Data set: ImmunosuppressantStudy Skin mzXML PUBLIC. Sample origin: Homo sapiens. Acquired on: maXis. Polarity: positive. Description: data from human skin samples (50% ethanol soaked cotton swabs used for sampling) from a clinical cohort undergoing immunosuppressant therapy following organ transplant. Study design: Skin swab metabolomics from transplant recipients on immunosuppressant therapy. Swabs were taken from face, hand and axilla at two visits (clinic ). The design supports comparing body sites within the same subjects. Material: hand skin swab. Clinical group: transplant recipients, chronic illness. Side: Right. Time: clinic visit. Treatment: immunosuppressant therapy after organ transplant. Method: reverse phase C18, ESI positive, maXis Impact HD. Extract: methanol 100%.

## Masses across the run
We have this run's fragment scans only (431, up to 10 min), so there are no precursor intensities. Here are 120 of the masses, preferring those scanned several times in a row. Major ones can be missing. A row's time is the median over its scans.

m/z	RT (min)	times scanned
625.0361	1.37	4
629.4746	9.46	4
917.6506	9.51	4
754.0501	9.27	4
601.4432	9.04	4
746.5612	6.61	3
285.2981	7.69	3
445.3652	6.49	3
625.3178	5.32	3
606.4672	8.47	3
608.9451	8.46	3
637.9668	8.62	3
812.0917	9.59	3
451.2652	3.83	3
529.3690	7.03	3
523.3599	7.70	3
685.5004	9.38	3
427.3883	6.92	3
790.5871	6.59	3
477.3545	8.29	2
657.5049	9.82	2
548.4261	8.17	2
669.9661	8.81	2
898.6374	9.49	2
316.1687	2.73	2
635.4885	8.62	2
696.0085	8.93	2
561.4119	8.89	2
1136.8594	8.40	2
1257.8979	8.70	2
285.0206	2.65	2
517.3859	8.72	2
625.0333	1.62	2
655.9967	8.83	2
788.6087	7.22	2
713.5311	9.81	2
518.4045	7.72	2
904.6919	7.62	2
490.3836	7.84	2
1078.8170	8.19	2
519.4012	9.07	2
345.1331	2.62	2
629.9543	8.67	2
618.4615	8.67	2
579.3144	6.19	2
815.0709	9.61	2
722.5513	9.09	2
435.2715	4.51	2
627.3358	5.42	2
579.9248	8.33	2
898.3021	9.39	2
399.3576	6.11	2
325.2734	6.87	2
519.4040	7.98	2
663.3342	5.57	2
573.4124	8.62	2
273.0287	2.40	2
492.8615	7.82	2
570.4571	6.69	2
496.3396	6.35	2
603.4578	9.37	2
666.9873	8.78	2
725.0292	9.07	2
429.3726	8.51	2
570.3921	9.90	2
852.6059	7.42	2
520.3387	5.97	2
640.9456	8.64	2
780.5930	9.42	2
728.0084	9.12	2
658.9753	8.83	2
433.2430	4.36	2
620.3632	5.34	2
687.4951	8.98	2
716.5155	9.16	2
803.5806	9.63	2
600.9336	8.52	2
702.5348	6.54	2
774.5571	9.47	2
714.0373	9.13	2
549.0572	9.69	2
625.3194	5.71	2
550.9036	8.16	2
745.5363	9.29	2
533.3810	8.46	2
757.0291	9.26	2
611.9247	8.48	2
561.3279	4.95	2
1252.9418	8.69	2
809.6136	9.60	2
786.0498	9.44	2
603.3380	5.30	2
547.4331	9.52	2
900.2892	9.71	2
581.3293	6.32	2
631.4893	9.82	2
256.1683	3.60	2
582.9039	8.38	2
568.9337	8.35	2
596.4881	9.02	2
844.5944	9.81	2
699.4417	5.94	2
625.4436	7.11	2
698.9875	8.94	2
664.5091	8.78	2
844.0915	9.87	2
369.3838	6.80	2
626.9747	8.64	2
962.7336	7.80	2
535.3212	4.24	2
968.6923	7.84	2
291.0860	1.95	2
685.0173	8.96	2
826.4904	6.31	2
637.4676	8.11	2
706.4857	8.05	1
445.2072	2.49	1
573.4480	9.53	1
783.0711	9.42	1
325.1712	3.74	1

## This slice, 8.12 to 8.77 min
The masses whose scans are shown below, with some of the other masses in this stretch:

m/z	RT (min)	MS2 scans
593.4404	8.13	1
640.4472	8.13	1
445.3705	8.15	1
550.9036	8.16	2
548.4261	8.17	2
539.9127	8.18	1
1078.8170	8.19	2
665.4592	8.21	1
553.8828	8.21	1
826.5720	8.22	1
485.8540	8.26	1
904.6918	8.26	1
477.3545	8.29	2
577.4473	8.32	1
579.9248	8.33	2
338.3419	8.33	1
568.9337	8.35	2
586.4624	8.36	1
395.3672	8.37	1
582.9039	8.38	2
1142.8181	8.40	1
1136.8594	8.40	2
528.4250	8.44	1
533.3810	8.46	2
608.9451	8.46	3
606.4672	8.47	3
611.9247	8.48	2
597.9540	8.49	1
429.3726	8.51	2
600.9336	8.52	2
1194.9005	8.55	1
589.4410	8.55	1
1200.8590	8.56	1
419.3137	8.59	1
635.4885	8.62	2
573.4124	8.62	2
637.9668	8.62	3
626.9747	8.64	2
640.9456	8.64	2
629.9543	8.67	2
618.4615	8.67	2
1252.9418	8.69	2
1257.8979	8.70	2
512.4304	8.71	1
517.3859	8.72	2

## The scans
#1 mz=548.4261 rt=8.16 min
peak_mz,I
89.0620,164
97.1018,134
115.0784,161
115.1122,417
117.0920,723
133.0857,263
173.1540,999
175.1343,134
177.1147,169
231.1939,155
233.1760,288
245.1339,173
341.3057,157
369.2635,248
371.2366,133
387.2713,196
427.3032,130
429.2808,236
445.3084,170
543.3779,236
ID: Fragments with one fitting formula: 117.0920 C6H13O2+, 115.1122 C7H15O+, 97.1018 C7H13+.

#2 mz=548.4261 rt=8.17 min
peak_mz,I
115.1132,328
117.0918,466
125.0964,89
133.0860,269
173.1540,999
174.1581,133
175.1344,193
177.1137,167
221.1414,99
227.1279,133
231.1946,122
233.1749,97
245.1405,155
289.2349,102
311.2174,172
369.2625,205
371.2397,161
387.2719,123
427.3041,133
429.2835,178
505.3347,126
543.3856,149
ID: Fragments with one fitting formula: 125.0964 C8H13O+, 117.0918 C6H13O2+.

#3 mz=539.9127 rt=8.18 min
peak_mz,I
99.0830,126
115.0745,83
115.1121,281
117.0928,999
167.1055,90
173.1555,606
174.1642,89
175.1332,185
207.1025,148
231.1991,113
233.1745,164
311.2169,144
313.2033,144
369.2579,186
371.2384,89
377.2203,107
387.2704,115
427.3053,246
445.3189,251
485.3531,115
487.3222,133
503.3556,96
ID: Fragments with one fitting formula: 115.1121 C7H15O+.

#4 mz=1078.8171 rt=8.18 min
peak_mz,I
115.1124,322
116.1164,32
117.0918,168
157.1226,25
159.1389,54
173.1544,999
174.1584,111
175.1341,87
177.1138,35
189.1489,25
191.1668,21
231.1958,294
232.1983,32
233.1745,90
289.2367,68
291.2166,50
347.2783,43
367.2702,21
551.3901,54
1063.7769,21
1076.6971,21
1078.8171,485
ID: Fragments with one fitting formula: 173.1544 C10H21O2+, 159.1389 C9H19O2+, 117.0918 C6H13O2+, 115.1124 C7H15O+.

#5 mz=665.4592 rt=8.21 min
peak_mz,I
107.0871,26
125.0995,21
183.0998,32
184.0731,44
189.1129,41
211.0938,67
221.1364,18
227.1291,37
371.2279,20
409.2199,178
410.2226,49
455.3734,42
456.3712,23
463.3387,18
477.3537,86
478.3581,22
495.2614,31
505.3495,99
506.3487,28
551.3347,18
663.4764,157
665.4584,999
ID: Best ion formula, uncertain: C36H66NaO9+.
Peaks: 183.0998 C8H16NaO3+; 189.1129 C9H17O4+; 211.0938 C9H16NaO4+; 227.1291 C12H19O4+; 371.2279 C16H35O9+; 409.2199 C20H34NaO7+; 463.3387 C26H48NaO5+; 477.3537 C27H50NaO5+; 505.3495 C28H50NaO6+; 665.4584 C36H66NaO9+ (precursor)

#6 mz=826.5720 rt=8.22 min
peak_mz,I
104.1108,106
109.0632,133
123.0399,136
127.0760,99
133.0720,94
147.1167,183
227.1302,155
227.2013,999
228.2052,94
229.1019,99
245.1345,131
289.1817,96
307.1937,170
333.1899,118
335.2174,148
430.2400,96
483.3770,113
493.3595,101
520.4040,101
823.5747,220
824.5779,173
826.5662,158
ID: Fragments with one fitting formula: 147.1167 C11H15+, 127.0760 C7H11O2+.

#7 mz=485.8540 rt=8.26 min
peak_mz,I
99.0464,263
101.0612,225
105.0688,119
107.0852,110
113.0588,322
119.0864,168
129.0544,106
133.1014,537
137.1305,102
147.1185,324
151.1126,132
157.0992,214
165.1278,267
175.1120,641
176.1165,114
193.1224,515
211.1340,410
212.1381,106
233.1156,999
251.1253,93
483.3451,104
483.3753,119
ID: Fragments with one fitting formula: 165.1278 C11H17O+, 151.1126 C10H15O+, 133.1014 C10H13+, 119.0864 C9H11+, 107.0852 C8H11+.

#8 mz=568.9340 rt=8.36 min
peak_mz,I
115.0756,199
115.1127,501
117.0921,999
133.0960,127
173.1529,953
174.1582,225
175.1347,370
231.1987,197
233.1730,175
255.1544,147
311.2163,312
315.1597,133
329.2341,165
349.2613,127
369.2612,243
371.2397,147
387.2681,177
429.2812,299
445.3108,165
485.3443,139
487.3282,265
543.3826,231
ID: Fragments with one fitting formula: 117.0921 C6H13O2+, 115.1127 C7H15O+.

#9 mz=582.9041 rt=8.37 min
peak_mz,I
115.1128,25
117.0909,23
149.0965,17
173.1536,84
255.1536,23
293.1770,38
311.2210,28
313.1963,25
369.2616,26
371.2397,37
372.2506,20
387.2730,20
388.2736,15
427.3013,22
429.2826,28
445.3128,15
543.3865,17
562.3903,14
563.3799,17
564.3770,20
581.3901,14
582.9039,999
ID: Fragments with one fitting formula: 149.0965 C10H13O+, 115.1128 C7H15O+.

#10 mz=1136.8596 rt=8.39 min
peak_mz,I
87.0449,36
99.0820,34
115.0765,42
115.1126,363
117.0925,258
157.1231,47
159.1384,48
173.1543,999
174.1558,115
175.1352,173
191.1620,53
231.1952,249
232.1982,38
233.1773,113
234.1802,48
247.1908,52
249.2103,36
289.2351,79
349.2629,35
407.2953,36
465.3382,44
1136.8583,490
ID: Fragments with one fitting formula: 173.1543 C10H21O2+, 115.1126 C7H15O+.

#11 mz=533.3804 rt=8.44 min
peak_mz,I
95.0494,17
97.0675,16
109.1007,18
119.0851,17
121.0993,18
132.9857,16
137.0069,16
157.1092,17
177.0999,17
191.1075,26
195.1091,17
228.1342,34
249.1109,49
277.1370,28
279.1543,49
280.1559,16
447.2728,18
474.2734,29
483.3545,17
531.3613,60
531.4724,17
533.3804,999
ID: Ion formula C30H54NaO6+; adduct and structure open. Another ion of the same compound would help confirm this.

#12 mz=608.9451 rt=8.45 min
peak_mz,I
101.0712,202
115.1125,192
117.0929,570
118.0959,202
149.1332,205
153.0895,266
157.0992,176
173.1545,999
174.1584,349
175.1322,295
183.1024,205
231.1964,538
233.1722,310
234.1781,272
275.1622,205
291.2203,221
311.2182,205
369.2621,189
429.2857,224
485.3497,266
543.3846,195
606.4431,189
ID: Fragments with one fitting formula: 173.1545 C10H21O2+, 149.1332 C11H17+, 115.1125 C7H15O+, 101.0712 C4H9N2O+.

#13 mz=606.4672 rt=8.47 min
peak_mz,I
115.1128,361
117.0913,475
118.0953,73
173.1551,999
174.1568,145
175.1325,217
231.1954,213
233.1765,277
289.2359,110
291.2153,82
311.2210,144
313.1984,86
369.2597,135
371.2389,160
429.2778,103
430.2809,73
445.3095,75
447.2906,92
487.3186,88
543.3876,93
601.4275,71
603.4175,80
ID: Fragments with one fitting formula: 115.1128 C7H15O+.

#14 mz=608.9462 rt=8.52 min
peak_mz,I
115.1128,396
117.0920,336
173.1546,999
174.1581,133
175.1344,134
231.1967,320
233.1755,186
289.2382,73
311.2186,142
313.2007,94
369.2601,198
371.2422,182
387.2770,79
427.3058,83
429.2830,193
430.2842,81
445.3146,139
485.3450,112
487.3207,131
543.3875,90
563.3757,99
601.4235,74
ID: Fragments with one fitting formula: 173.1546 C10H21O2+, 117.0920 C6H13O2+, 115.1128 C7H15O+.

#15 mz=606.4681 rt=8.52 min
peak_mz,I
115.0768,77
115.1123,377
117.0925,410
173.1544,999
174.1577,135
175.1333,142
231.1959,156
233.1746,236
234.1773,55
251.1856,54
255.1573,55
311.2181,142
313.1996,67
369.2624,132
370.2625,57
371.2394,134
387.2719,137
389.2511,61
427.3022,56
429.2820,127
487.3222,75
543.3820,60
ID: Fragments with one fitting formula: 173.1544 C10H21O2+, 115.1123 C7H15O+.

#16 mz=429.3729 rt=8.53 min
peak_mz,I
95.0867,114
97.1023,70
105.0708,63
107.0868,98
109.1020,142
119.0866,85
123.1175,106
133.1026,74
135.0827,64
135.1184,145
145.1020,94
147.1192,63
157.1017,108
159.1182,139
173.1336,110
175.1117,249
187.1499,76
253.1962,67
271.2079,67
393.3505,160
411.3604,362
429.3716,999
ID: Likely formula C29H48O2 ([M+H]+, ion C29H49O2+). Class: Steroids and steroid derivatives.
Structure candidates for C29H48O2 [M+H]+, most likely first: 6% CCC(CCC(C)C1CCC2C3C(=O)C=C4CC(O)CCC4(C)C3CCC12C)C(C)C; 5% Stigmastane-3,6-dione, CCC(CCC(C)C1CCC2C3CC(=O)C4CC(=O)CCC4(C)C3CCC12C)C(C)C; 89% none of these
Peaks: 105.0708 C8H9+; 109.1020 C8H13+; 119.0866 C9H11+; 123.1175 C9H15+; 145.1020 C11H13+; 157.1017 C12H13+; 173.1336 C13H17+; 175.1117 C12H15O+; 393.3505 C29H45+ (loss of 2 H2O); 411.3604 C29H47O+ (loss of H2O); 429.3716 C29H49O2+ (precursor)

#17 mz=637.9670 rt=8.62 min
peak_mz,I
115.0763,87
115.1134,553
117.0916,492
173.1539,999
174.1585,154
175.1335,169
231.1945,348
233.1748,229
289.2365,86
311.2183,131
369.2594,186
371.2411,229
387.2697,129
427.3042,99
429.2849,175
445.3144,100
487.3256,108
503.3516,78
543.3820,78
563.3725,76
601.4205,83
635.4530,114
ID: Fragments with one fitting formula: 117.0916 C6H13O2+, 115.0763 C6H11O2+.

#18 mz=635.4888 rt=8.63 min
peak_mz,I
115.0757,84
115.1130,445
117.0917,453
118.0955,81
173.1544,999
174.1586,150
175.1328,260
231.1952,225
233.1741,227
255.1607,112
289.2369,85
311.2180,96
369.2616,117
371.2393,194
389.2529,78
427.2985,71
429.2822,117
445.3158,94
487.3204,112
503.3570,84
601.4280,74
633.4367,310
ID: Best ion formula, uncertain: C38H67O7+. This scan alone may not settle the call.
Peaks: 115.0757 C6H11O2+; 117.0917 C6H13O2+; 173.1544 C10H21O2+; 175.1328 C9H19O3+; 231.1952 C13H27O3+; 233.1741 C12H25O4+; 255.1607 C14H23O4+; 289.2369 C16H33O4+; 369.2616 C21H37O5+; 389.2529 C20H37O7+; 429.2822 C23H41O7+; 445.3158 C24H45O7+

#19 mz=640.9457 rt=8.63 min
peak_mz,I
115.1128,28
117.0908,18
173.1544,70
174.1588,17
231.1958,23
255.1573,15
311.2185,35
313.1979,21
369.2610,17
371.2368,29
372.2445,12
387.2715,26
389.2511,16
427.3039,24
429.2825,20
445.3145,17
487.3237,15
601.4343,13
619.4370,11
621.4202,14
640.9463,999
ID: Fragments with one fitting formula: 173.1544 C10H21O2+, 115.1128 C7H15O+.

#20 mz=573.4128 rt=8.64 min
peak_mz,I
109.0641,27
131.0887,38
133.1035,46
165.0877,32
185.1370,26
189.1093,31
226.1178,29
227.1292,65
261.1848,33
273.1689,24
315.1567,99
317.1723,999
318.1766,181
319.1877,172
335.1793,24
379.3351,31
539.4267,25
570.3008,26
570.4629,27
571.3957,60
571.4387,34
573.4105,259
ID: Likely formula C33H58O6 ([M+Na]+, ion C33H58NaO6+).
Peaks: 227.1292 C12H19O4+; 315.1567 C17H24NaO4+; 317.1723 C17H26NaO4+; 319.1877 C17H28NaO4+; 573.4105 C33H58NaO6+ (precursor)

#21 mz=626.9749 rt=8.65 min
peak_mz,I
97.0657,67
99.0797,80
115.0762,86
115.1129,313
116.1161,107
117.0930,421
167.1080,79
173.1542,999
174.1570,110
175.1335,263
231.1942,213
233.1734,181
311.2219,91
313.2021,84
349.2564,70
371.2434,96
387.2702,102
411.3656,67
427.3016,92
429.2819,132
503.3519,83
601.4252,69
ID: Fragments with one fitting formula: 173.1542 C10H21O2+, 115.0762 C6H11O2+, 97.0657 C6H9O+.

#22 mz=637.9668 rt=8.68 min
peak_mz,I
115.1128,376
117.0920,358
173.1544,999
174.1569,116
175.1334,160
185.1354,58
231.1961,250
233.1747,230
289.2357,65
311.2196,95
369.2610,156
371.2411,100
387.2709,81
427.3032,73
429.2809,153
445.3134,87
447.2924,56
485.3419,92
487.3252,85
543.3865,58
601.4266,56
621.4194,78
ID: Fragments with one fitting formula: 173.1544 C10H21O2+, 117.0920 C6H13O2+, 115.1128 C7H15O+.

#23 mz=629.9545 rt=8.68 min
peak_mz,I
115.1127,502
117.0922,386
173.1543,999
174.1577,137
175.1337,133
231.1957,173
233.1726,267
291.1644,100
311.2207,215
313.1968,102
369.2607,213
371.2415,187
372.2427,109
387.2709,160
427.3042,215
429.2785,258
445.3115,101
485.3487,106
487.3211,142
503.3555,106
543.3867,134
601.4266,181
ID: Fragments with one fitting formula: 173.1543 C10H21O2+, 115.1127 C7H15O+.

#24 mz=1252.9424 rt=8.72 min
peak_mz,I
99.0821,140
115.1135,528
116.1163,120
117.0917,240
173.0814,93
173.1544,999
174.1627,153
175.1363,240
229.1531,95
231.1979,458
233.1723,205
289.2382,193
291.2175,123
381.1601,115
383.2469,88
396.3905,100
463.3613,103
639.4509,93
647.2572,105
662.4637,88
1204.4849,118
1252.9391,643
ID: Fragments with one fitting formula: 173.1544 C10H21O2+, 117.0917 C6H13O2+.

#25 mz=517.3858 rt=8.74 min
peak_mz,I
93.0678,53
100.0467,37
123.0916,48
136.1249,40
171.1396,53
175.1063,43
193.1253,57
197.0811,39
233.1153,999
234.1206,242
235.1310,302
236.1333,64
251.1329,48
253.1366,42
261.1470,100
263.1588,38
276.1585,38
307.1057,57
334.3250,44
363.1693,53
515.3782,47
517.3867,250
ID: Likely formula C30H54O5 ([M+Na]+, ion C30H54NaO5+). This scan alone may not settle the call.
Peaks: 233.1153 C12H18NaO3+; 235.1310 C12H20NaO3+; 517.3867 C30H54NaO5+ (precursor)

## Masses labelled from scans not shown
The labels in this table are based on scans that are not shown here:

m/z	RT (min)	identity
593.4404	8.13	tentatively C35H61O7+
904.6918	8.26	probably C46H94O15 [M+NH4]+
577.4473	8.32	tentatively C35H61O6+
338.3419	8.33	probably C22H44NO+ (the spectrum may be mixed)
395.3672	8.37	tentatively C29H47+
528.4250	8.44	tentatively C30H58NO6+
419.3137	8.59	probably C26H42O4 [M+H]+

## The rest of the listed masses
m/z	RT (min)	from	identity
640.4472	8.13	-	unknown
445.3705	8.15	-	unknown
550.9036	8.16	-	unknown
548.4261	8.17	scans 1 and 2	unknown
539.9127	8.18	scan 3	unknown
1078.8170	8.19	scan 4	unknown
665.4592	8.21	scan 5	tentatively C36H66NaO9+
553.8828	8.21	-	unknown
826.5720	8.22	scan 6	unknown
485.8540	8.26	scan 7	unknown
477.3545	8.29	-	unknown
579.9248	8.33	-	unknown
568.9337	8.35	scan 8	unknown
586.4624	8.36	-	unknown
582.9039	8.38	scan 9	unknown
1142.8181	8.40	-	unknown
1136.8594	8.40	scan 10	unknown
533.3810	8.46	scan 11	probably C30H54NaO6+
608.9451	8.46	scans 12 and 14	unknown
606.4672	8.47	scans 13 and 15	unknown
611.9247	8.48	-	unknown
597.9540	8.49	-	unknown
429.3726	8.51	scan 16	probably C29H48O2 [M+H]+
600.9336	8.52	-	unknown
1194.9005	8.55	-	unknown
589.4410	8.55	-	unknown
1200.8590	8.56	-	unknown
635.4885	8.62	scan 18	tentatively C38H67O7+
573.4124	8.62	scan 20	probably C33H58O6 [M+Na]+
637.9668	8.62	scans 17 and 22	unknown
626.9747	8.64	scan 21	unknown
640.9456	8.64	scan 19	unknown
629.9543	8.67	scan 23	unknown
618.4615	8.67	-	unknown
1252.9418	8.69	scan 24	unknown
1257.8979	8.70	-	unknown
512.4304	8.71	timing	probably [M+NH4]+ of the molecule that gives 517.3859 (C30H54O5)
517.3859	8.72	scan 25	probably C30H54O5 [M+Na]+

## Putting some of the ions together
- At 8.72 min, 2 masses probably come from one molecule, C30H54O5: 517.3859 [M+Na]+ and 512.4304 [M+NH4]+.